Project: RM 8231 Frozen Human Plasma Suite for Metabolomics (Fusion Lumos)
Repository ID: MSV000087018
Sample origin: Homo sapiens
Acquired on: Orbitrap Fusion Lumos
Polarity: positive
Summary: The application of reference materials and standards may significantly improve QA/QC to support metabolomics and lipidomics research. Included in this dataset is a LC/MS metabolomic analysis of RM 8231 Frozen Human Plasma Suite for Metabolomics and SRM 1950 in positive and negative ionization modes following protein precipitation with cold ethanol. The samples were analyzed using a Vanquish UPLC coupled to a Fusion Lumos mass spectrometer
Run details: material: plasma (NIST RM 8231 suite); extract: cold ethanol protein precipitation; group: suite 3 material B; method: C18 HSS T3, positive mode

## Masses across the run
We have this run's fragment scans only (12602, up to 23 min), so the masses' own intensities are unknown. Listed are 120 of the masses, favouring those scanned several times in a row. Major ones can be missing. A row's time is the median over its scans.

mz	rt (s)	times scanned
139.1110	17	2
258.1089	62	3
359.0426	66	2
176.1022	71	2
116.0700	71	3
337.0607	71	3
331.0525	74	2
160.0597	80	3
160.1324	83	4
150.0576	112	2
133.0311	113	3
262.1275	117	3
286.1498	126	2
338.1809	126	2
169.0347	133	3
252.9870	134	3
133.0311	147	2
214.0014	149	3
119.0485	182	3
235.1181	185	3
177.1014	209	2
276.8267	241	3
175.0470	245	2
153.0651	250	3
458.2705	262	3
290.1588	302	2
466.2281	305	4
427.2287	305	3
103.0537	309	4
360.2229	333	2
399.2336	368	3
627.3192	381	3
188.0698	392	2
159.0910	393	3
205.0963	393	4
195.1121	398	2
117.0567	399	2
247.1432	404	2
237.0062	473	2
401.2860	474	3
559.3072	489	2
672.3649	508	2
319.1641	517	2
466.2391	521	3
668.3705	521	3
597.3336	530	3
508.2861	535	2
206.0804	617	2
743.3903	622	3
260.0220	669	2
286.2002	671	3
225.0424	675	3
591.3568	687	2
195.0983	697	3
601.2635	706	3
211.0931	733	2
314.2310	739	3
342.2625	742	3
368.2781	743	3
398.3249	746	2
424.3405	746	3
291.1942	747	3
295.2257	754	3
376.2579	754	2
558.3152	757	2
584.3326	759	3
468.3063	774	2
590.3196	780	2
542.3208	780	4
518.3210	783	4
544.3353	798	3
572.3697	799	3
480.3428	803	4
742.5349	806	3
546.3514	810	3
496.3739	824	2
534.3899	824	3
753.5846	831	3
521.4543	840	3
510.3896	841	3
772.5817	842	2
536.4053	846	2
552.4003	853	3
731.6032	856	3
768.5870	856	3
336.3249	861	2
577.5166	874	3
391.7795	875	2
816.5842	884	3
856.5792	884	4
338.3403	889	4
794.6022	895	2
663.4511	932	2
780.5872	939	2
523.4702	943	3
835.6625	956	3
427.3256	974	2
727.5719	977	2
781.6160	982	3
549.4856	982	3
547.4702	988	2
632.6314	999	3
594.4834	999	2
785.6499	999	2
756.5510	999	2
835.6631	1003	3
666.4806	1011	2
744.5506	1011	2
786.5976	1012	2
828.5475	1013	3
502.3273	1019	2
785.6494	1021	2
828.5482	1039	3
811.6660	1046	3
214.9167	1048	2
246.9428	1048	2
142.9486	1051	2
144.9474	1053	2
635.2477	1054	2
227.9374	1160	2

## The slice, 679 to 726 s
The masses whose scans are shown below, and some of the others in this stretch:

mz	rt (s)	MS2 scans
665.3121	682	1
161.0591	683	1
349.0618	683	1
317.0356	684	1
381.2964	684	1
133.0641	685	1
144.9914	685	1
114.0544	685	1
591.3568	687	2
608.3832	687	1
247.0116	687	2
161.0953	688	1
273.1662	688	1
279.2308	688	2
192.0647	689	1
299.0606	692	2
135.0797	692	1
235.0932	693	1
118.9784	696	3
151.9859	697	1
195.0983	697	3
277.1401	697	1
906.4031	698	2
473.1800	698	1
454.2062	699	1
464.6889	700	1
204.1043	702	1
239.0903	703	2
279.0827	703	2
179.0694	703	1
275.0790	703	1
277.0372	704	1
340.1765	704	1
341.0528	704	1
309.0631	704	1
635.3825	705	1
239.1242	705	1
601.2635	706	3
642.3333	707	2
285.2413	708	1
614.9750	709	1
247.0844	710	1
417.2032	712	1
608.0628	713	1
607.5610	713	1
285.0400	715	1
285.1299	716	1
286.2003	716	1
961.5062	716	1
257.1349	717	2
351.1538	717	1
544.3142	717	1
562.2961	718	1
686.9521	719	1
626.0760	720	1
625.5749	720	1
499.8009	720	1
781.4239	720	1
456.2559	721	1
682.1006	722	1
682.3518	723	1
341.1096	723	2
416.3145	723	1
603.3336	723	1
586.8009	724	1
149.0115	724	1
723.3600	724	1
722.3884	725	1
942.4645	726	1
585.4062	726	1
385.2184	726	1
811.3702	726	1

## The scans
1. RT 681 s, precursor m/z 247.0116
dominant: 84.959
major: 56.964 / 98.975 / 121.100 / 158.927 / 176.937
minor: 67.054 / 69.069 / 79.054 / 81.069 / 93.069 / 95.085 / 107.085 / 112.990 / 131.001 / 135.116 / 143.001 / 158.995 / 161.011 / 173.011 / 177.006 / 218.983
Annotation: Probably not a sample metabolite as such: calcium adduct ion, CaC7H11O7+.

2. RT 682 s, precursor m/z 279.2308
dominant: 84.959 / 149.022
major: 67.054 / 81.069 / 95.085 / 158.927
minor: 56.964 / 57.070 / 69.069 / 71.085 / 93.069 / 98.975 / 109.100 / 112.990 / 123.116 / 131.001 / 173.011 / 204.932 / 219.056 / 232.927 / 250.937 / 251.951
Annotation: Ion formula probably C18H31O2+. Some main peaks are unassigned, so the spectrum may be mixed.

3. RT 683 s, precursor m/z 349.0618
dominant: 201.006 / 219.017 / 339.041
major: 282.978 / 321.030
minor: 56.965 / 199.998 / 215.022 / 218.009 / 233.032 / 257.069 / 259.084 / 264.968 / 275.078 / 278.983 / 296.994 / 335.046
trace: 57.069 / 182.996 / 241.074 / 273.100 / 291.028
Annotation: Likely metal adduct ion.

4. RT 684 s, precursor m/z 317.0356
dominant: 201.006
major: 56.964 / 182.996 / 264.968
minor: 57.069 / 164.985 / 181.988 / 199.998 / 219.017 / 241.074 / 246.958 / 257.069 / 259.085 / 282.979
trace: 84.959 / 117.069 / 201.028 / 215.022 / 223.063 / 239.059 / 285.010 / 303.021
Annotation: Probably not a sample metabolite as such: calcium adduct ion, CaC11H17O6S+.

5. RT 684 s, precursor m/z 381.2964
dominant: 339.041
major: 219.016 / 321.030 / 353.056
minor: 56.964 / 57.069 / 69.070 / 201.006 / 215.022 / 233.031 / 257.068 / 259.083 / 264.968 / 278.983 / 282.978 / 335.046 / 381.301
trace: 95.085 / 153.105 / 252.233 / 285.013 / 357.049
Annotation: Ion formula C21H42NaO4+; adduct and structure open. This ion alone may not settle the call. Some main peaks are unassigned, so the spectrum may be mixed.

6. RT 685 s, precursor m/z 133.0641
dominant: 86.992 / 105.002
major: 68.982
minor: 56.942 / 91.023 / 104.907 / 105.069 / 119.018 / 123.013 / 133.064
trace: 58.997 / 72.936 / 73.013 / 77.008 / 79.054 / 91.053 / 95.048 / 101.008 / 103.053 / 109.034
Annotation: Ion formula C9H9O+; adduct and structure open. Possibly formed in the source. Some main peaks are unassigned, so the spectrum may be mixed.

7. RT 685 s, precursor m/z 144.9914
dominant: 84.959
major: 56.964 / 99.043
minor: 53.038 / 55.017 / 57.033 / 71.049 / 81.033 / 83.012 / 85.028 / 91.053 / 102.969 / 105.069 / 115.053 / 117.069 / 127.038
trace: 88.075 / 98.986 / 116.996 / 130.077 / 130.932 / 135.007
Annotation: Fragments with one fitting formula: 83.012 C4H3O2+. Formula: undetermined. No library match.

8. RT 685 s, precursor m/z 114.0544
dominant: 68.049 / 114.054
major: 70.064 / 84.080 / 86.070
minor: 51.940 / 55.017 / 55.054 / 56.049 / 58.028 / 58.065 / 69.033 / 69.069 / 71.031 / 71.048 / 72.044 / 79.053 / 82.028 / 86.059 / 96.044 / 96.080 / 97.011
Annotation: Likely formula C5H7NO2 ([M+H]+, ion C5H8NO2+).
Peak assignments: 55.017 = C3H3O+ (C2H5NO lost) | 55.054 = C4H7+ (CHNO2 lost) | 56.049 = C3H6N+ (C2H2O2 lost) | 58.028 = C2H4NO+ (C3H4O lost) | 58.065 = C3H8N+ (C2O2 lost) | 68.049 = C4H6N+ (CH2O2 lost) | 69.033 = C4H5O+ (CH3NO lost) | 70.064 = C4H8N+ (CO2 lost) | 71.048 = C4H7O+ (HNCO lost) | 72.044 = C3H6NO+ (C2H2O lost) | 82.028 = C4H4NO+ (CH4O lost) | 86.059 = C4H8NO+ (CO lost) | 96.044 = C5H6NO+ (H2O lost) | 114.054 = C5H8NO2+ (precursor)

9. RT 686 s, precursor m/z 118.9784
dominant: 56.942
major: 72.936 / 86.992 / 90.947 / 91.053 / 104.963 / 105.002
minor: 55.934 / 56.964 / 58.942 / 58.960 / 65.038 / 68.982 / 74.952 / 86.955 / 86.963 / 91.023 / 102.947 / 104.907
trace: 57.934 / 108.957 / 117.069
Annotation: Probably not a sample metabolite as such: iron adduct ion, FeC2H7O2+.

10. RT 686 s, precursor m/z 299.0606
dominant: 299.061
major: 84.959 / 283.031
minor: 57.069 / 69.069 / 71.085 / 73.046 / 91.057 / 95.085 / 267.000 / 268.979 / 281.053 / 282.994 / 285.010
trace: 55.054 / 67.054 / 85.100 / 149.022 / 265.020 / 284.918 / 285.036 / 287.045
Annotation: Fragments with one fitting formula: 95.085 C7H11+, 85.100 C6H13+, 71.085 C5H11+, 69.069 C5H9+, 67.054 C5H7+, 57.069 C4H9+, 55.054 C4H7+. Formula: undetermined. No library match.

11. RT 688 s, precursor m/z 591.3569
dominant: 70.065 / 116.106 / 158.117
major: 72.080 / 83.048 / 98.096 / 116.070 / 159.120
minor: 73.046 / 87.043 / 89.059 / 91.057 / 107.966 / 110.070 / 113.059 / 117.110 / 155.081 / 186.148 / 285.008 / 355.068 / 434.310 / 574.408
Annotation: Fragments with one fitting formula: 158.117 C8H16NO2+, 155.081 C7H11N2O2+, 116.106 C6H14NO+, 116.070 C5H10NO2+, 113.059 C6H9O2+, 110.070 C5H8N3+, 98.096 C6H12N+, 89.059 C4H9O2+, 87.043 C4H7O2+, 83.048 C5H7O+, 72.080 C4H10N+, 70.065 C4H8N+. Often a marker: 110.070 (histidine immonium), 89.059 (polyethylene glycol unit), 70.065 (proline immonium); isomers are possible. Formula: undetermined. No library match.

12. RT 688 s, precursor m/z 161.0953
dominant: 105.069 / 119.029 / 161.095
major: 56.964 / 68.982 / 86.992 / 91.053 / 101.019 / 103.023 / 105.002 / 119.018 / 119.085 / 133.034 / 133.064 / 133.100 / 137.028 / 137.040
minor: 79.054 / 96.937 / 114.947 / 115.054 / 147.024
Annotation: Ion formula C11H13O+; adduct and structure open. Some main peaks are unassigned, so the spectrum may be mixed.

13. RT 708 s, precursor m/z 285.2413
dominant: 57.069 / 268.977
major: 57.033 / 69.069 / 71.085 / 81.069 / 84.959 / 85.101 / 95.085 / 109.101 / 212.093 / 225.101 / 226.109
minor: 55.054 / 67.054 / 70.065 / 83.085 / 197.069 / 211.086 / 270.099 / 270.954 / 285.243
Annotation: Fragments with one fitting formula: 109.101 C8H13+, 95.085 C7H11+, 85.101 C6H13+, 83.085 C6H11+, 81.069 C6H9+, 71.085 C5H11+, 70.065 C4H8N+, 69.069 C5H9+, 67.054 C5H7+, 57.069 C4H9+, 57.033 C3H5O+, 55.054 C4H7+. Often a marker: 70.065 (proline immonium); isomers are possible. Formula: undetermined. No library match.

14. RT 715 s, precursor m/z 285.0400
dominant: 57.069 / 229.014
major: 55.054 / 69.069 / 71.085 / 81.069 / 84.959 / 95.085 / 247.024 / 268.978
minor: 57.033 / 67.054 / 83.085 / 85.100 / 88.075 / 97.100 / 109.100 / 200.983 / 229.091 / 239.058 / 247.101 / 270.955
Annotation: Fragments with one fitting formula: 83.085 C6H11+, 81.069 C6H9+, 71.085 C5H11+, 69.069 C5H9+, 67.054 C5H7+, 57.069 C4H9+, 57.033 C3H5O+, 55.054 C4H7+. Formula: undetermined. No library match.

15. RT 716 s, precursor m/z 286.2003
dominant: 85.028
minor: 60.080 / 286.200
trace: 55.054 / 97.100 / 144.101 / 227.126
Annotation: Ion formula C15H28NO4+; adduct and structure open. Likely class: Fatty Acyls.
Peak assignments: 60.080 = C3H10N+ | 85.028 = C4H5O2+ | 286.200 = C15H28NO4+ (precursor)

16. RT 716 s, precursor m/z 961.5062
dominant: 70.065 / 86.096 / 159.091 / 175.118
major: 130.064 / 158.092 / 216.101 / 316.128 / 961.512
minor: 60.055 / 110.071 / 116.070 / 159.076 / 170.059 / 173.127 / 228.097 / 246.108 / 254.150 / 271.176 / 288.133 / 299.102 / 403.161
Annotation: Likely formula C43H68N12O13 ([M+H]+, ion C43H69N12O13+). Likely class: Polypeptides.
Peak assignments: 70.065 = C4H8N+ | 86.096 = C5H12N+ | 110.071 = C5H8N3+ | 116.070 = C5H10NO2+ | 130.064 = C9H8N+ | 158.092 = C6H12N3O2+ | 159.076 = C6H11N2O3+ | 159.091 = C10H11N2+ | 170.059 = C11H8NO+ | 173.127 = C8H17N2O2+ | 175.118 = C6H15N4O2+ | 216.101 = C13H14NO2+ | 246.108 = C10H12N7O+ | 288.133 = C17H20O4+• | 299.102 = C17H11N6+ | 316.128 = C17H14N7+ | 961.512 = C43H69N12O13+ (precursor)

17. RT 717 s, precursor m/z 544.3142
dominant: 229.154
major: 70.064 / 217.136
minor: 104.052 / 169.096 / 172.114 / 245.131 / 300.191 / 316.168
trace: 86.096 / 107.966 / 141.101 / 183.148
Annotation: Likely formula C25H45N5O6S ([M+H]+, ion C25H46N5O6S+). Likely class: Polypeptides.
Peak assignments: 70.064 = C4H8N+ | 104.052 = C4H10NS+ | 141.101 = C7H13N2O+ | 169.096 = C8H13N2O2+ | 172.114 = C9H18NS+ | 217.136 = C10H21N2OS+ | 229.154 = C11H21N2O3+

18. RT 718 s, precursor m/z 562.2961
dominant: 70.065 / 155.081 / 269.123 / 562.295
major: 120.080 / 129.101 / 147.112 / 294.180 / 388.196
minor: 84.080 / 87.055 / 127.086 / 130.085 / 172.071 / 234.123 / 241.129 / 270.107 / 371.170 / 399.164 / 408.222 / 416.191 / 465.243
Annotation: Likely formula C26H39N7O7 ([M+H]+, ion C26H40N7O7+). Likely class: Polypeptides.
Ranked candidates for C26H39N7O7 [M+H]+: 0.22 NCCCCC(NC(=O)C(Cc1ccccc1)NC(=O)C(CC(N)=O)NC(=O)CNC(=O)C1CCCN1)C(=O)O (in silico) | 0.78 none of these
Peak assignments: 70.065 = C4H8N+ | 84.080 = C5H10N+ | 87.055 = C3H7N2O+ | 120.080 = C8H10N+ | 127.086 = C6H11N2O+ | 129.101 = C6H13N2O+ | 130.085 = C6H12NO2+ | 147.112 = C6H15N2O2+ | 155.081 = C7H11N2O2+ | 172.071 = C6H10N3O3+ | 234.123 = C12H16N3O2+ | 269.123 = C11H17N4O4+ | 294.180 = C15H24N3O3+ | 408.222 = C19H30N5O5+ | 465.243 = C21H33N6O6+ (C5H7NO lost) | 562.295 = C26H40N7O7+ (precursor)

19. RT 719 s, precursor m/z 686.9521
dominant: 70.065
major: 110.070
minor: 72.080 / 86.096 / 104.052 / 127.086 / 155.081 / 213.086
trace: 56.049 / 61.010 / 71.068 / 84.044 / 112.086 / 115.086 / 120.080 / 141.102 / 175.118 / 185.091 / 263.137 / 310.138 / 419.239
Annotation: Fragments with one fitting formula: 155.081 C7H11N2O2+, 127.086 C6H11N2O+, 110.070 C5H8N3+, 86.096 C5H12N+, 72.080 C4H10N+, 70.065 C4H8N+. Often a marker: 110.070 (histidine immonium), 70.065 (proline immonium); isomers are possible. Formula: undetermined. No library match.

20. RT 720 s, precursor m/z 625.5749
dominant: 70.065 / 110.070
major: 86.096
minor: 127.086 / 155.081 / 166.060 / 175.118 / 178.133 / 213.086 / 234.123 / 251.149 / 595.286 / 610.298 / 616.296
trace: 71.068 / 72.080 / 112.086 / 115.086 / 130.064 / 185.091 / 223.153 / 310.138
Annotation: Fragments with one fitting formula: 155.081 C7H11N2O2+, 127.086 C6H11N2O+, 110.070 C5H8N3+, 86.096 C5H12N+, 70.065 C4H8N+. Often a marker: 110.070 (histidine immonium), 86.096 (leucine or isoleucine immonium), 70.065 (proline immonium); isomers are possible. Formula: undetermined. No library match.

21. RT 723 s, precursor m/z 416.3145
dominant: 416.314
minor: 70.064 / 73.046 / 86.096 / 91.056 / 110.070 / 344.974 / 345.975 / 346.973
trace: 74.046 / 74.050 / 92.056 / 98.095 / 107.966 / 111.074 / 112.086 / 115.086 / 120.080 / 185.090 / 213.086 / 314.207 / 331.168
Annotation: Fragments with one fitting formula: 120.080 C8H10N+, 115.086 C5H11N2O+, 112.086 C5H10N3+, 110.070 C5H8N3+, 98.095 C6H12N+, 86.096 C5H12N+, 70.064 C4H8N+. Often a marker: 110.070 (histidine immonium), 86.096 (leucine or isoleucine immonium), 70.064 (proline immonium); isomers are possible. Formula: undetermined. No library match.

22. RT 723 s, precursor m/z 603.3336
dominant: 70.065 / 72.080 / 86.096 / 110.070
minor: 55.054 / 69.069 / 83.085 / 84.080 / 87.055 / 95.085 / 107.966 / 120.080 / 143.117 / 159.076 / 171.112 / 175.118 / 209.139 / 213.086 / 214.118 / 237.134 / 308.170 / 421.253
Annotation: Fragments with one fitting formula: 171.112 C8H15N2O2+, 143.117 C7H15N2O+, 120.080 C8H10N+, 110.070 C5H8N3+, 95.085 C7H11+, 87.055 C3H7N2O+, 86.096 C5H12N+, 84.080 C5H10N+, 83.085 C6H11+, 72.080 C4H10N+, 70.065 C4H8N+, 69.069 C5H9+, 55.054 C4H7+. Often a marker: 110.070 (histidine immonium), 86.096 (leucine or isoleucine immonium), 70.065 (proline immonium); isomers are possible. Ranked ion formulas (unconfirmed): C26H47N6O10+, score 0.12. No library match.

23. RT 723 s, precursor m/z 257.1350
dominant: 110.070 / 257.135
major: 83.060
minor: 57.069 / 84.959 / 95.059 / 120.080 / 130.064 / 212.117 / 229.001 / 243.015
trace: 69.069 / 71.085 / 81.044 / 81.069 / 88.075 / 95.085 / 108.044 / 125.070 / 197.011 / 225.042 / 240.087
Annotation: Fragments with one fitting formula: 130.064 C9H8N+, 120.080 C8H10N+, 110.070 C5H8N3+, 95.059 C5H7N2+, 83.060 C4H7N2+, 57.069 C4H9+. Often a marker: 130.064 (indole methylene), 110.070 (histidine immonium); isomers are possible. Formula: undetermined. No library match.

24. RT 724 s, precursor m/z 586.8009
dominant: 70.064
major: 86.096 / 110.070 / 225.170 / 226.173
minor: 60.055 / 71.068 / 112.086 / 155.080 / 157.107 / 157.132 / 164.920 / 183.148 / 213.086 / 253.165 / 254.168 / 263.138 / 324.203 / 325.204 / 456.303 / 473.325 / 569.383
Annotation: Fragments with one fitting formula: 157.132 C8H17N2O+, 157.107 C6H13N4O+, 155.080 C7H11N2O2+, 112.086 C5H10N3+, 110.070 C5H8N3+, 86.096 C5H12N+, 70.064 C4H8N+. Often a marker: 110.070 (histidine immonium), 86.096 (leucine or isoleucine immonium), 70.064 (proline immonium); isomers are possible. Formula: undetermined. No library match.

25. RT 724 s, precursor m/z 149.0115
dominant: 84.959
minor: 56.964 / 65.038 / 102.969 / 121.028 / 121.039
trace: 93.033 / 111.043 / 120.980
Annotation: Probably not a sample metabolite as such: calcium adduct ion, CaC3H9O4+. This scan alone may not settle the call.

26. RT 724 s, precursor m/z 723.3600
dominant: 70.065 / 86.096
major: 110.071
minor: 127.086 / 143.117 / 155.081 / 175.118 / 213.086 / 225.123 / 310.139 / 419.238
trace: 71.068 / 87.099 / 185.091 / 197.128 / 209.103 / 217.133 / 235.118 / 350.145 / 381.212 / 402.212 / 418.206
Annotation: Fragments with one fitting formula: 143.117 C7H15N2O+, 127.086 C6H11N2O+, 110.071 C5H8N3+, 86.096 C5H12N+, 70.065 C4H8N+. Often a marker: 110.071 (histidine immonium), 86.096 (leucine or isoleucine immonium), 70.065 (proline immonium); isomers are possible. Formula: undetermined. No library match.

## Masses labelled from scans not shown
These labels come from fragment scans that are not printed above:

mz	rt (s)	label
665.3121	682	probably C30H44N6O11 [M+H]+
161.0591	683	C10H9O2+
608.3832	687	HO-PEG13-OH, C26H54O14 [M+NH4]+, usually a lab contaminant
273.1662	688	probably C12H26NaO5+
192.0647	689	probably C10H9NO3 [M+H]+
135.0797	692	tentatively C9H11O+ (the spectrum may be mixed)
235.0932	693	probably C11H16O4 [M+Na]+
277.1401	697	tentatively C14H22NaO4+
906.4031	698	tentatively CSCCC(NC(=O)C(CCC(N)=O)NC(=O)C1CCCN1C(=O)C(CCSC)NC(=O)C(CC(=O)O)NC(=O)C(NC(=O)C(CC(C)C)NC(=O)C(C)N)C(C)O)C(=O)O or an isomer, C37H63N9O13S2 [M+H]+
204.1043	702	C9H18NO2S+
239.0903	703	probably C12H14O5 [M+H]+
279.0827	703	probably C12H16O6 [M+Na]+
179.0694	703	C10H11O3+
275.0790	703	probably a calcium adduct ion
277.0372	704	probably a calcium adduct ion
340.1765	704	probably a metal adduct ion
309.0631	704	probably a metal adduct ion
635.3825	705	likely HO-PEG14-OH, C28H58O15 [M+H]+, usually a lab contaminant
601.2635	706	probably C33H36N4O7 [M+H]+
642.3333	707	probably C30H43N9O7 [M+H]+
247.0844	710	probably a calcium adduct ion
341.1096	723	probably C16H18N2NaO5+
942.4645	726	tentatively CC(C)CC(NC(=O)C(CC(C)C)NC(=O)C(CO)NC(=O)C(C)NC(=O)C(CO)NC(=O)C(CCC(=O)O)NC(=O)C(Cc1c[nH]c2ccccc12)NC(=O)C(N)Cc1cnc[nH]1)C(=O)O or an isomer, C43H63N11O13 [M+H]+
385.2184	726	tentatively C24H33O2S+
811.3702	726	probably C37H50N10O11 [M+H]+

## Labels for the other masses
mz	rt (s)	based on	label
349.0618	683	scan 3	probably a metal adduct ion
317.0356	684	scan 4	probably a calcium adduct ion
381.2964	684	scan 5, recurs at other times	probably C21H42NaO4+ (the spectrum may be mixed) (perhaps background, or a peak's tail)
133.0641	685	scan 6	probably C9H9O+ (the spectrum may be mixed)
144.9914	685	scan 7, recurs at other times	no label (perhaps background, or a peak's tail)
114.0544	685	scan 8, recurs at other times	probably C5H7NO2 [M+H]+ (perhaps background, or a peak's tail)
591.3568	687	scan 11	no label
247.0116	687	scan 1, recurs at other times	probably a calcium adduct ion (perhaps background, or a peak's tail)
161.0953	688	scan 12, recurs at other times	probably C11H13O+ (the spectrum may be mixed) (perhaps background, or a peak's tail)
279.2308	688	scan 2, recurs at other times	tentatively C18H31O2+ (the spectrum may be mixed) (perhaps background, or a peak's tail)
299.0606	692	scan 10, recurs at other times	no label (perhaps background, or a peak's tail)
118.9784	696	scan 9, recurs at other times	probably an iron adduct ion (perhaps background, or a peak's tail)
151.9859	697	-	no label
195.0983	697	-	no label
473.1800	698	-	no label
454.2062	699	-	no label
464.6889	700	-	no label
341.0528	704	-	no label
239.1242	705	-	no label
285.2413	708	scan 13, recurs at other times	no label (perhaps background, or a peak's tail)
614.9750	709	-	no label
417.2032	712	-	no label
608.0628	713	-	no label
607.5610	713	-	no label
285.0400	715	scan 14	no label
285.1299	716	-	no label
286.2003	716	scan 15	C15H28NO4+
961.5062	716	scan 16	probably C43H68N12O13 [M+H]+
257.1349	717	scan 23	no label
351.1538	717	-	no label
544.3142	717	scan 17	probably C25H45N5O6S [M+H]+
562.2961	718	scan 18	probably C26H39N7O7 [M+H]+
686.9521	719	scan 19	no label
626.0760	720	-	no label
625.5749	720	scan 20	no label
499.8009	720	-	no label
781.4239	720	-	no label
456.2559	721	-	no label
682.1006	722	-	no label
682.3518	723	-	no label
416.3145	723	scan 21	no label
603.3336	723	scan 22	no label
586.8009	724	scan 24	no label
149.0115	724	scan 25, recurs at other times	probably a calcium adduct ion (perhaps background, or a peak's tail)
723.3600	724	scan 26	no label
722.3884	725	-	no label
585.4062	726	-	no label